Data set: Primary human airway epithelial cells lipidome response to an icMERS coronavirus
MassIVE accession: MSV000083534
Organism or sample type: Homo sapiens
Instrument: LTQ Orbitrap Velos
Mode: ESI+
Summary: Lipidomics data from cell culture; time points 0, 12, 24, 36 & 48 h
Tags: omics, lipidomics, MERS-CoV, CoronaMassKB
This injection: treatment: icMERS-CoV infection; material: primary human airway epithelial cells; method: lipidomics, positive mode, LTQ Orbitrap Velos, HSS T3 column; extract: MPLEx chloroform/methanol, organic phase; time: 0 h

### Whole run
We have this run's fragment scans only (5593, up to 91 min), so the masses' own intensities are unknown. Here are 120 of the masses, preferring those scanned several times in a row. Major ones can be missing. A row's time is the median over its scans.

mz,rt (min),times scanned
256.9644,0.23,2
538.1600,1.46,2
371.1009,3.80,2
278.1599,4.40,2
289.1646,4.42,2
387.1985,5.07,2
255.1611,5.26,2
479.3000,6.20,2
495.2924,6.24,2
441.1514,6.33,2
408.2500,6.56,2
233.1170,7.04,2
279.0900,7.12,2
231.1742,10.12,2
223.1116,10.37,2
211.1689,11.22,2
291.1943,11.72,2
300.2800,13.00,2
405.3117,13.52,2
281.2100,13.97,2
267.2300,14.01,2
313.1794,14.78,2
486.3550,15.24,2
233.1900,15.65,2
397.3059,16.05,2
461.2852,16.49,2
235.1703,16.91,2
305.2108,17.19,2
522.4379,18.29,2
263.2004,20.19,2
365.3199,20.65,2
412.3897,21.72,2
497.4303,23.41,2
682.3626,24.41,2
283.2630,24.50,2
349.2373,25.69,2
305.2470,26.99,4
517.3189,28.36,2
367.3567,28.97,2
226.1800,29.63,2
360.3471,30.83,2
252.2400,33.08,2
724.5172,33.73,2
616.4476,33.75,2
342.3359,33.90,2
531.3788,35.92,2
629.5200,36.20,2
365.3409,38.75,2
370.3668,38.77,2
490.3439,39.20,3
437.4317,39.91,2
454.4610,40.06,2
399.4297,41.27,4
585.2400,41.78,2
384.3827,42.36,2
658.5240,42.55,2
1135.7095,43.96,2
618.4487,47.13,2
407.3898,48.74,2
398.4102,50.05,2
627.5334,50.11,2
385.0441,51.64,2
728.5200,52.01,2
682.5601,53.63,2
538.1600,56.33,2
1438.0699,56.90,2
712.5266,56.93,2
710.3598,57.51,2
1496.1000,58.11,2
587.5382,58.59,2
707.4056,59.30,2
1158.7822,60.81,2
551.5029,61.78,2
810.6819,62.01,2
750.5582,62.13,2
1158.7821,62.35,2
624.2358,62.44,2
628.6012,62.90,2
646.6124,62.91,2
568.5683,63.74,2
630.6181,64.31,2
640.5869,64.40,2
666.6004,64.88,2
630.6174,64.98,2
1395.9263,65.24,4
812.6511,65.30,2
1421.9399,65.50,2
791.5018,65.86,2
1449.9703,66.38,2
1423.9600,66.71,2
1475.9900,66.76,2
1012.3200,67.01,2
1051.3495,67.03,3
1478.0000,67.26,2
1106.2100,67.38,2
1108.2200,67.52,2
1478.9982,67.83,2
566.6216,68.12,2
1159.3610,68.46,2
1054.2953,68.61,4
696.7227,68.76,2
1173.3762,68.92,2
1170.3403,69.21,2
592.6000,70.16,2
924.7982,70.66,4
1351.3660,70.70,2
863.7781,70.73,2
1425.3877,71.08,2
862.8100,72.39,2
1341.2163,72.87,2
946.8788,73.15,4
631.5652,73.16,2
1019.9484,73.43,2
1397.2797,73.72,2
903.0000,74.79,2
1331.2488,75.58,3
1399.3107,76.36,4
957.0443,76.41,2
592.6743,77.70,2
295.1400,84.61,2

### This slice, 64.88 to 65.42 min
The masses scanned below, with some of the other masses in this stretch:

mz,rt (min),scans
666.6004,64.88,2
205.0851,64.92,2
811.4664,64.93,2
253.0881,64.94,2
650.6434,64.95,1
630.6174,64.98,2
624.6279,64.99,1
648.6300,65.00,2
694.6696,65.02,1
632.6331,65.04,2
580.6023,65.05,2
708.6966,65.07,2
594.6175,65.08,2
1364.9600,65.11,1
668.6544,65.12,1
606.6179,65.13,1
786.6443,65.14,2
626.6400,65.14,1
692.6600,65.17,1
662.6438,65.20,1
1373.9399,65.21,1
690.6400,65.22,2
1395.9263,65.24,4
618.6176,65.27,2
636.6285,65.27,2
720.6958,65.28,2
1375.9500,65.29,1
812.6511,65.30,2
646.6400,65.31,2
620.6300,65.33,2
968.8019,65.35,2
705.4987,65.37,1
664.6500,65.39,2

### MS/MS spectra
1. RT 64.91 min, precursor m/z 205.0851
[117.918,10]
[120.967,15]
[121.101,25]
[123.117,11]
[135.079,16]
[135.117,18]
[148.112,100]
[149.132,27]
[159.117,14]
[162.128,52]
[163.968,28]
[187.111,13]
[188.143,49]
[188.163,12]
Best ion formula, uncertain: C12H13O3+. This spectrum alone may not be enough to confirm it.

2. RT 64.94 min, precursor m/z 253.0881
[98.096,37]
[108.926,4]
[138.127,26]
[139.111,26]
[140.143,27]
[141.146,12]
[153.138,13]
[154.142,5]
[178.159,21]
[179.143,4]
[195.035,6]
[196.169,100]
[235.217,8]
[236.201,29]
Unknown.

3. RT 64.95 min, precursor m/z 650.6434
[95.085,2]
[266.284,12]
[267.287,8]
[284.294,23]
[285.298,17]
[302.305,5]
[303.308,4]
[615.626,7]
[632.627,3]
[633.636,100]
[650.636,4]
Ion formula C42H84NO3+; adduct and structure open.

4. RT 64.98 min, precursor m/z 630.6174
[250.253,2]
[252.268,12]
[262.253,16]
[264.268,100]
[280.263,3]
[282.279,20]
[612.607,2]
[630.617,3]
Ion formula C42H80NO2+; adduct and structure open.
Annotated peaks:
- 252.268: C17H34N+
- 262.253: C18H32N+
- 264.268: C18H34N+
- 282.279: C18H36NO+
- 630.617: C42H80NO2+ precursor

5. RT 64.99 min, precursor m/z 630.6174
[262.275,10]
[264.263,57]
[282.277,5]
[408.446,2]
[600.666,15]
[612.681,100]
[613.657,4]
Ion formula C42H80NO2+; adduct and structure open. This scan alone may not settle the call. Much of the strong signal is not assigned to this ion.

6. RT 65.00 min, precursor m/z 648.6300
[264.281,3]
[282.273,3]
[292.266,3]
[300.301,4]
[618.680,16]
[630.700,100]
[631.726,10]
Ion formula C42H82NO3+; adduct and structure open. This scan alone may not settle the call. Much of the strong signal is not assigned to this ion.

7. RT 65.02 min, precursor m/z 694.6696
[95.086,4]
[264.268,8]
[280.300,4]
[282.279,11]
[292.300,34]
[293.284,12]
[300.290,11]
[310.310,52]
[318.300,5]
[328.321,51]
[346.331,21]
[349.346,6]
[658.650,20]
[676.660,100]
A weak lead: Cer 44:1;O3, C44H87NO4, [M+H]+.
Annotated peaks:
- 95.086: C7H11+
- 264.268: C18H34N+
- 280.300: C19H38N+
- 282.279: C18H36NO+
- 292.300: C20H38N+
- 293.284: C20H37O+
- 300.290: C18H38NO2+
- 310.310: C20H40NO+
- 318.300: C18H40NO3+
- 328.321: C20H42NO2+
- 346.331: C20H44NO3+
- 349.346: C24H45O+
- 658.650: C44H84NO2+
- 676.660: C44H86NO3+

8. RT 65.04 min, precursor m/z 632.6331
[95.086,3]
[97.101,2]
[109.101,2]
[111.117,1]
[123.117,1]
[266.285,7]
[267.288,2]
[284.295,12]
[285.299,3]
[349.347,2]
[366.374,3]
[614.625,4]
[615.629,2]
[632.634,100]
Ion formula C42H82NO2+; adduct and structure open.
Annotated peaks:
- 95.086: C7H11+
- 97.101: C7H13+
- 109.101: C8H13+
- 111.117: C8H15+
- 123.117: C9H15+
- 266.285: C18H36N+
- 284.295: C18H38NO+
- 349.347: C24H45O+
- 366.374: C24H48NO+
- 614.625: C42H80NO+
- 632.634: C42H82NO2+ precursor

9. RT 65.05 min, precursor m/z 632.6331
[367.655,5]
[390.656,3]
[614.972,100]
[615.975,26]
Ion formula C42H82NO2+; adduct and structure open. This scan alone may not settle the call.

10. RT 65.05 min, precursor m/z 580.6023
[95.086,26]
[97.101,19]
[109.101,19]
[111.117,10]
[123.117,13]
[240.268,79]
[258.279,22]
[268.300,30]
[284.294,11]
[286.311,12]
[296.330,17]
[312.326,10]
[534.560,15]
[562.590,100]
Ion C38H78NO2+, likely [M+H]+ of C38H77NO2; structure open.
Annotated peaks:
- 95.086: C7H11+
- 97.101: C7H13+
- 109.101: C8H13+
- 111.117: C8H15+
- 123.117: C9H15+
- 240.268: C16H34N+
- 258.279: C16H36NO+
- 268.300: C18H38N+
- 284.294: C18H38NO+
- 286.311: C18H40NO+
- 296.330: C20H42N+
- 312.326: C20H42NO+
- 534.560: C36H72NO+
- 562.590: C38H76NO+

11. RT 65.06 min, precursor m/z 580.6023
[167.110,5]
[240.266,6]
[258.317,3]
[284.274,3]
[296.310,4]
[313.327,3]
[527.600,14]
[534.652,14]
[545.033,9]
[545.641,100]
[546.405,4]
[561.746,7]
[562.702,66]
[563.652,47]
Ion formula C38H78NO2+; adduct and structure open. This scan alone may not settle the call.

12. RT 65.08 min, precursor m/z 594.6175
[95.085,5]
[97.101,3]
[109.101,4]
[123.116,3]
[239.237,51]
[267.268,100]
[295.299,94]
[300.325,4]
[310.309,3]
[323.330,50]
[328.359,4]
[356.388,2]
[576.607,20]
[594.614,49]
Best formula C39H79NO2 as [M+H]+; not identified further.
Annotated peaks:
- 95.085: C7H11+
- 239.237: C16H31O+
- 267.268: C18H35O+
- 295.299: C20H39O+
- 323.330: C22H43O+
- 576.607: C39H78NO+
- 594.614: C39H80NO2+ precursor

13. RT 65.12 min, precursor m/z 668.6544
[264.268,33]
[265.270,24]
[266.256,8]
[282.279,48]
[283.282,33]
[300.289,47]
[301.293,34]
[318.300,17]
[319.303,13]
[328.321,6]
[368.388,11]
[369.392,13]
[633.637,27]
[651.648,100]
Ion formula C42H86NO4+; adduct and structure open.

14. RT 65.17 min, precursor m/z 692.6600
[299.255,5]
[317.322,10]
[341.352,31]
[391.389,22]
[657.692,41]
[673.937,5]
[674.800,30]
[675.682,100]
Likely inorganic or metal-containing ion.

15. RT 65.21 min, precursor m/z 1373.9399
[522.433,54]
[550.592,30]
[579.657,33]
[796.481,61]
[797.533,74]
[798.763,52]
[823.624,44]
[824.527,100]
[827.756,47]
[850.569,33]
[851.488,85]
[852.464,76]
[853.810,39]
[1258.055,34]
Best ion formula, uncertain: C75H139O17P2+. This ion alone may not settle the call. Much of the strong signal is not assigned to this ion.

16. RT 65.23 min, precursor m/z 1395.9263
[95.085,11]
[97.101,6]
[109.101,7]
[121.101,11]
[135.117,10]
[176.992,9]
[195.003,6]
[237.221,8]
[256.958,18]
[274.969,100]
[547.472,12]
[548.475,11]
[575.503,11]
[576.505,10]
Ion C75H138NaO17P2+, likely [M+Na]+ of C75H138O17P2; structure open. Likely class: Glycerophospholipids.
Annotated peaks:
- 95.085: C7H11+
- 97.101: C7H13+
- 109.101: C8H13+
- 121.101: C9H13+
- 135.117: C10H15+
- 176.992: C3H7NaO5P+
- 195.003: C3H9NaO6P+
- 237.221: C16H29O+
- 256.958: C3H8NaO8P2+
- 274.969: C3H10NaO9P2+

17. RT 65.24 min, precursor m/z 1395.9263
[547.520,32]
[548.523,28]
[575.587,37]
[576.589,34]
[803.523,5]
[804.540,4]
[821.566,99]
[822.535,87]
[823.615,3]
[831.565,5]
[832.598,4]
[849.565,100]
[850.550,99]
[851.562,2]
Best ion formula, uncertain: C75H138NaO17P2+. This scan alone may not settle the call. Much of the strong signal is not assigned to this ion.

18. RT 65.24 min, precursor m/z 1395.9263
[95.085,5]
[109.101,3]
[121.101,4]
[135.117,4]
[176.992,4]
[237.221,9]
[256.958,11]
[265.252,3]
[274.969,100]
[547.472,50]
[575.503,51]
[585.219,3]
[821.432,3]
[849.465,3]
Ion C75H138NaO17P2+, likely [M+Na]+ of C75H138O17P2; structure open.
Annotated peaks:
- 95.085: C7H11+
- 121.101: C9H13+
- 135.117: C10H15+
- 237.221: C16H29O+
- 256.958: C3H8NaO8P2+
- 274.969: C3H10NaO9P2+

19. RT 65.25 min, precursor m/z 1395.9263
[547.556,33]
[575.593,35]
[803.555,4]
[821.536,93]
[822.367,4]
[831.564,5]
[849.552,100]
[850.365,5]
Best ion formula, uncertain: C75H138NaO17P2+. This scan alone may not settle the call. Much of the strong signal is not assigned to this ion.

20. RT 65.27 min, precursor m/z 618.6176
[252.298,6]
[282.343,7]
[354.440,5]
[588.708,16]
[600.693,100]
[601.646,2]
Ion formula C41H80NO2+; adduct and structure open. This scan alone may not settle the call. Much of the strong signal is not assigned to this ion.

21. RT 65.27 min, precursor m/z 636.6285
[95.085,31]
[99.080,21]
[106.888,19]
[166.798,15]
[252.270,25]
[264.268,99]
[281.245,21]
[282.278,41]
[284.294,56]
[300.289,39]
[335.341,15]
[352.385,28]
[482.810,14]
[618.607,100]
ceramide; Cer 18:1;O2/23:0; C41H81NO3; [M+H]+. Double-bond positions are not determined.
Annotated peaks:
- 95.085: C7H11+
- 99.080: C6H11O+
- 264.268: C18H34N+
- 282.278: C18H36NO+
- 284.294: C18H38NO+
- 300.289: C18H38NO2+

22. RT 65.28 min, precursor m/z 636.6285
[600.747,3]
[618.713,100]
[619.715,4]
Best ion formula, uncertain: C41H82NO3+. This scan alone may not settle the call. Much of the strong signal is not assigned to this ion.

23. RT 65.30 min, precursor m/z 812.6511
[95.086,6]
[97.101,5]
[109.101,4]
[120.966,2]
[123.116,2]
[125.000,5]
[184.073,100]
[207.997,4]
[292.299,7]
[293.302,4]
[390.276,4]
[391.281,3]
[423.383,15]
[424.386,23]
Ion formula C47H91NO7P+; adduct and structure open. This scan alone may not settle the call.
Annotated peaks:
- 95.086: C7H11+
- 97.101: C7H13+
- 109.101: C8H13+
- 125.000: C2H6O4P+
- 184.073: C5H15NO4P+
- 292.299: C20H38N+
- 390.276: C20H41NO4P+
- 423.383: C27H51O3+

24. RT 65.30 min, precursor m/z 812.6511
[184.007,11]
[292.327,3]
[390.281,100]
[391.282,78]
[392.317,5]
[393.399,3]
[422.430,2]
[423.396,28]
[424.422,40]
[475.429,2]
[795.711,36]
Best ion formula, uncertain: C47H91NO7P+.

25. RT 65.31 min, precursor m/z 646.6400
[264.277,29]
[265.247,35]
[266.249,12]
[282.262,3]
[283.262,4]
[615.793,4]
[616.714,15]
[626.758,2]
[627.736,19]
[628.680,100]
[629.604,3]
Likely inorganic or metal-containing ion. This scan alone may not settle the call.

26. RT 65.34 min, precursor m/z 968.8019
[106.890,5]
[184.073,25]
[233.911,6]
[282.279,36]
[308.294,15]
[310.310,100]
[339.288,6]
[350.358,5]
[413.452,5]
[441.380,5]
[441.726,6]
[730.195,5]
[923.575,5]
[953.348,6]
[M+H]+ of C57H110NO8P; a weak lead is CCCCCCCCCCCC=CCCCCC(=O)OC(COC=CCCCCCCCCCCCCCC)COP(=O)(O)OCCNC(=O)CCCCCCCCCCCCCCCCC or something close to it.
Annotated peaks:
- 184.073: C5H15NO4P+
- 282.279: C18H36NO+
- 308.294: C20H38NO+
- 310.310: C20H40NO+
- 339.288: C21H39O3+
Structure candidates for C57H110NO8P [M+H]+, most likely first:
- CCCCCCC=CCCCCCCCCCC(=O)OC(COC=CCCCCCCCCCCCCCC)COP(=O)(O)OCCNC(=O)CCCCCCCCCCCCCCCCC 0.04
- CCCCCCCCC=CCCCCCCCC(=O)OC(COC=CCCCCCCCCCCCCCC)COP(=O)(O)OCCNC(=O)CCCCCCCCCCCCCCCCC 0.04
- CCCCCCCCCCCC=CCCCCC(=O)OC(COC=CCCCCCCCCCCCCCC)COP(=O)(O)OCCNC(=O)CCCCCCCCCCCCCCCCC 0.04
- CCCCCCCCC=CCCCCCCCCCCC=COCC(COP(=O)(O)OCCNC(=O)CCCCCCCCCCCCCCCCC)OC(=O)CCCCCCCCCCC 0.03
- none of these 0.85

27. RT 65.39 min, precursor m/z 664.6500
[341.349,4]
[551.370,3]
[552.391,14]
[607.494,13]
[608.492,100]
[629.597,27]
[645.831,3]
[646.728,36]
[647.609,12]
Best ion formula, uncertain: C43H84NO3+. The selected precursor is its M+2 isotope peak.

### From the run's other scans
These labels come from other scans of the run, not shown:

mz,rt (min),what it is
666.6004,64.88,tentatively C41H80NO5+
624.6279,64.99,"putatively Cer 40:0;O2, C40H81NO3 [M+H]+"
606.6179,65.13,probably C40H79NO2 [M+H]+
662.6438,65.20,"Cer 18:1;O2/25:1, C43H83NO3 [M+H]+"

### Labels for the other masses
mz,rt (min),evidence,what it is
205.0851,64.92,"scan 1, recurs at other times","tentatively C12H13O3+ (perhaps background, or a peak's tail)"
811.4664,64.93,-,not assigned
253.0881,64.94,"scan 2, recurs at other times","not assigned (perhaps background, or a peak's tail)"
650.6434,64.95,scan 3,probably C42H84NO3+
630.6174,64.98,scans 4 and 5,C42H80NO2+
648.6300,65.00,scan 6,probably C42H82NO3+ (the spectrum may be mixed)
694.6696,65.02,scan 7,"tentatively Cer 44:1;O3, C44H87NO4 [M+H]+"
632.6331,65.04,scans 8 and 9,C42H82NO2+
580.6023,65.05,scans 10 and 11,probably C38H77NO2 [M+H]+
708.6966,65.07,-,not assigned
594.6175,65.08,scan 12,probably C39H79NO2 [M+H]+
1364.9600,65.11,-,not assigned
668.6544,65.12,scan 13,probably C42H86NO4+
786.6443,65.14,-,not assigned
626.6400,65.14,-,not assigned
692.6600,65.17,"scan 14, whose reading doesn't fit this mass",not assigned
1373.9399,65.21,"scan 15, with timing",probably [M+H]+ of the molecule that gives 1395.9263 (C75H138O17P2)
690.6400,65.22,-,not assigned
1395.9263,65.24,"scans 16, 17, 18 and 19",probably C75H138O17P2 [M+Na]+
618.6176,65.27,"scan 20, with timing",probably [M+H-H2O]+ of the molecule that gives 636.6285 (Cer 18:1;O2/23:0)
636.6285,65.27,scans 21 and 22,"Cer 18:1;O2/23:0, C41H81NO3 [M+H]+"
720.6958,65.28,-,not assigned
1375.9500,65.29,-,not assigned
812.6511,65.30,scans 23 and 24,probably C47H91NO7P+
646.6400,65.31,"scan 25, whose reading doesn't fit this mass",not assigned
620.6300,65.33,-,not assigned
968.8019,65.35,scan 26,"tentatively CCCCCCCCCCCC=CCCCCC(=O)OC(COC=CCCCCCCCCCCCCCC)COP(=O)(O)OCCNC(=O)CCCCCCCCCCCCCCCCC or an isomer, C57H110NO8P [M+H]+"
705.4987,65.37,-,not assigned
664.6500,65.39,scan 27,perhaps an isotope peak of C43H84NO3+

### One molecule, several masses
- At 65.24 min, 2 masses probably come from one molecule, C75H138O17P2: 1395.9263 [M+Na]+ and 1373.9399 [M+H]+.
- At 65.27 min, 2 masses probably come from one molecule, Cer 18:1;O2/23:0 (C41H81NO3): 636.6285 [M+H]+ and 618.6176 [M+H-H2O]+.